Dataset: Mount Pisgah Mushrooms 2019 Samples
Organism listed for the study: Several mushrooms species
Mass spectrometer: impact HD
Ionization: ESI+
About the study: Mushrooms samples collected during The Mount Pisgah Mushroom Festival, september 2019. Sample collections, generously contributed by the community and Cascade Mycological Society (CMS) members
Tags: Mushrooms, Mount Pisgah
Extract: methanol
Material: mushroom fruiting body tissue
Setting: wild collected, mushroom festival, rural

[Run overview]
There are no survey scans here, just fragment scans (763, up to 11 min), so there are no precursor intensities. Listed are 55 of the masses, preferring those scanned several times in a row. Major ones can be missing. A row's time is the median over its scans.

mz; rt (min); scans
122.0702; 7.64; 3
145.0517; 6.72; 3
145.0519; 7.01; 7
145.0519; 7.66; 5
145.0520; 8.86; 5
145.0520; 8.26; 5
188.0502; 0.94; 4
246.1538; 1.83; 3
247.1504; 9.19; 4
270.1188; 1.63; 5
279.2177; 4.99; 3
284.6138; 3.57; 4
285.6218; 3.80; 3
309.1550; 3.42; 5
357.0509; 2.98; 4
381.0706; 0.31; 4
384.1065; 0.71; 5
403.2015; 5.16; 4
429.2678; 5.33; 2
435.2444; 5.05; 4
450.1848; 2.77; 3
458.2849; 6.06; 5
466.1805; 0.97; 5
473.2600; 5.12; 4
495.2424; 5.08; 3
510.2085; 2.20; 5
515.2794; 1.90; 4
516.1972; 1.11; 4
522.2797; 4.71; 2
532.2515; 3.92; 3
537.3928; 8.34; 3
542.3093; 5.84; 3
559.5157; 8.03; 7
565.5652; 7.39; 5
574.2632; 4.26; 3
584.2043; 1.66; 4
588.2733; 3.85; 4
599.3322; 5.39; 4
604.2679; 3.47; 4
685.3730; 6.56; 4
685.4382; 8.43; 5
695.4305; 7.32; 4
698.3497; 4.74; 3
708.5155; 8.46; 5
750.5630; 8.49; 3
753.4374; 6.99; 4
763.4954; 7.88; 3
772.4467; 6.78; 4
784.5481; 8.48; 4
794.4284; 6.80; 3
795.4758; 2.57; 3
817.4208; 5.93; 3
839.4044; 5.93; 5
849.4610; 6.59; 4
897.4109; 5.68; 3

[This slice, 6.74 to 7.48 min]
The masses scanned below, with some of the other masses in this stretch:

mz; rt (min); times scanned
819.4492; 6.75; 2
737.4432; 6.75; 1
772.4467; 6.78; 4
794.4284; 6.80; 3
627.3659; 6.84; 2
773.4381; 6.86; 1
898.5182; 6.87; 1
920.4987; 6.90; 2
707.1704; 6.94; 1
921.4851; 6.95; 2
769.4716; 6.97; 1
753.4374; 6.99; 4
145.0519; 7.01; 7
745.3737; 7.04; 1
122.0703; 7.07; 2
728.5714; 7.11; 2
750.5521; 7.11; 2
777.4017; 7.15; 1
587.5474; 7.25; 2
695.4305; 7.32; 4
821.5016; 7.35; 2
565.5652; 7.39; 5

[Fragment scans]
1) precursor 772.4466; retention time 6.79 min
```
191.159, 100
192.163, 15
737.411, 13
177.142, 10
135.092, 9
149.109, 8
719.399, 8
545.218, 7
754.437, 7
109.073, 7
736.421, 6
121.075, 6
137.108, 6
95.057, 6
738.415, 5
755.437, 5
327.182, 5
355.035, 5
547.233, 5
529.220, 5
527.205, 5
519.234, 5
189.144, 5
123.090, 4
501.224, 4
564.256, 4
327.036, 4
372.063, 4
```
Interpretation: Mass differences fit H2O + NH3 to 737.411. Low-mass fragments fit 137.108 C8H13N2+, 135.092 C8H11N2+.

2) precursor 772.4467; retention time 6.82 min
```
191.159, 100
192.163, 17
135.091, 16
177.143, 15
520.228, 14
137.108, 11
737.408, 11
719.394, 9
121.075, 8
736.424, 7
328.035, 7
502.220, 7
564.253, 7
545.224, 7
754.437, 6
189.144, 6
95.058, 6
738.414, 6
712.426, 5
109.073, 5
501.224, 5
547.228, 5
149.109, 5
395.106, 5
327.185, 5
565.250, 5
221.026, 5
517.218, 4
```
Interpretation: Mass differences fit H2O + NH3 to 737.408. Low-mass fragments fit 137.108 C8H13N2+, 135.091 C8H11N2+.

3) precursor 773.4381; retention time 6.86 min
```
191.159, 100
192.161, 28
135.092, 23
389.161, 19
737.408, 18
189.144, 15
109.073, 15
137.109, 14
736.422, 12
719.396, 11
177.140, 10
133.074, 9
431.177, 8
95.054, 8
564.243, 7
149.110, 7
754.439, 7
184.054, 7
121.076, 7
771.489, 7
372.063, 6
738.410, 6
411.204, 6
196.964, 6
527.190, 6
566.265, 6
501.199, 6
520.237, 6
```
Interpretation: Low-mass fragments fit 135.092 C8H11N2+, 121.076 C7H9N2+.

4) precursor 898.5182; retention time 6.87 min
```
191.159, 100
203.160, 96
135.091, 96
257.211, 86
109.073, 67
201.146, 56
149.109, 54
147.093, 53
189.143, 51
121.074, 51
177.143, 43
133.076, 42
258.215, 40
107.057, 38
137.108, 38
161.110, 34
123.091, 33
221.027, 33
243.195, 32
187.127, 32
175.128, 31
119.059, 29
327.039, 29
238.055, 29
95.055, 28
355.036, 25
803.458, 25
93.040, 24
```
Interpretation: Low-mass fragments fit 137.108 C8H13N2+, 135.091 C8H11N2+, 133.076 C8H9N2+, 123.091 C7H11N2+.

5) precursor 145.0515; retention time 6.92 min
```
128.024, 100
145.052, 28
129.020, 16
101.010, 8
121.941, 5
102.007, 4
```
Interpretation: Candidate ion formulas, none certain: C7H5N4+, score 0.95. The first would be C7H4N4 as [M+H]+. Mass differences fit NH3 to 128.024.

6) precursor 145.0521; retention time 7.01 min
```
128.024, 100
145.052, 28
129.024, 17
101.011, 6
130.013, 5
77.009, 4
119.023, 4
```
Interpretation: Best ion formula, uncertain: C6H10ClN2+. This scan alone may not settle the call.

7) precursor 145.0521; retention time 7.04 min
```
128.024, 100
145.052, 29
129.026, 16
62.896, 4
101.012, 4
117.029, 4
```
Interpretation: Best ion formula, uncertain: C6H10ClN2+. This scan alone may not settle the call.

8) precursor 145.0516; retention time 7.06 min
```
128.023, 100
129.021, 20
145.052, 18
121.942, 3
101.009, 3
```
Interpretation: Candidate ion formulas, none certain: C7H5N4+, score 0.93.

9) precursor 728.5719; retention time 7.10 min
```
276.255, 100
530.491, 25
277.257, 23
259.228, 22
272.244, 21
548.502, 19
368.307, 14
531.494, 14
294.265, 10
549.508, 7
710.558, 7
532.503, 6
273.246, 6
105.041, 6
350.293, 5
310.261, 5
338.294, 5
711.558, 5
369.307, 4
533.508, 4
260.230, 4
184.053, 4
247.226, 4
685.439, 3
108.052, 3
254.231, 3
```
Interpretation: A weak lead: HexCer 35:2;O3, C41H77NO9, [M+H]+. This scan alone may not settle the call.

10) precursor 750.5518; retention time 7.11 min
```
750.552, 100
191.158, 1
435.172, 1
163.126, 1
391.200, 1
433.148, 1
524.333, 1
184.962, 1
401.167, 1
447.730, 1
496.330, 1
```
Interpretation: Comes out with scan 9, and the two masses fit one molecule, C41H77NO9, as [M+H]+ there and [M+Na]+ here. The ion is then C41H77NNaO9+.

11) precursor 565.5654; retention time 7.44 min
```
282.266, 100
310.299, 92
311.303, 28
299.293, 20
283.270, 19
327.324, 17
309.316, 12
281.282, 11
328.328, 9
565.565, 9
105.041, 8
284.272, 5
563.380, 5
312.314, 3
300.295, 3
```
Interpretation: Candidate ion formulas, none certain: C36H73N2O2+, score 0.09.

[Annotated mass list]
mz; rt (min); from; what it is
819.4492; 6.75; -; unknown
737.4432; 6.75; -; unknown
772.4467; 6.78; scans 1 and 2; unknown
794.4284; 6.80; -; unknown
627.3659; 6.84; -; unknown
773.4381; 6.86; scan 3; unknown
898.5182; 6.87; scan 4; unknown
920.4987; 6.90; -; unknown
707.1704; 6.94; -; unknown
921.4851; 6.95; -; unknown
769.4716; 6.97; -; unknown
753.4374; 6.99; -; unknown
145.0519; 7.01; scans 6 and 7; tentatively C6H10ClN2+
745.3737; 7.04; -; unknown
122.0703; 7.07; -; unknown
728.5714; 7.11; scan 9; tentatively HexCer 35:2;O3, C41H77NO9 [M+H]+
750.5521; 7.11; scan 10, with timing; probably [M+Na]+ of the molecule that gives 728.5714 (tentatively HexCer 35:2;O3)
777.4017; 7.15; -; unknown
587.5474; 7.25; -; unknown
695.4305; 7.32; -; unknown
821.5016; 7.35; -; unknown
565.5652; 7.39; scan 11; unknown

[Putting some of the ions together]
- At 7.11 min, 2 masses probably come from one molecule, tentatively HexCer 35:2;O3 (C41H77NO9): 728.5714 [M+H]+ and 750.5521 [M+Na]+.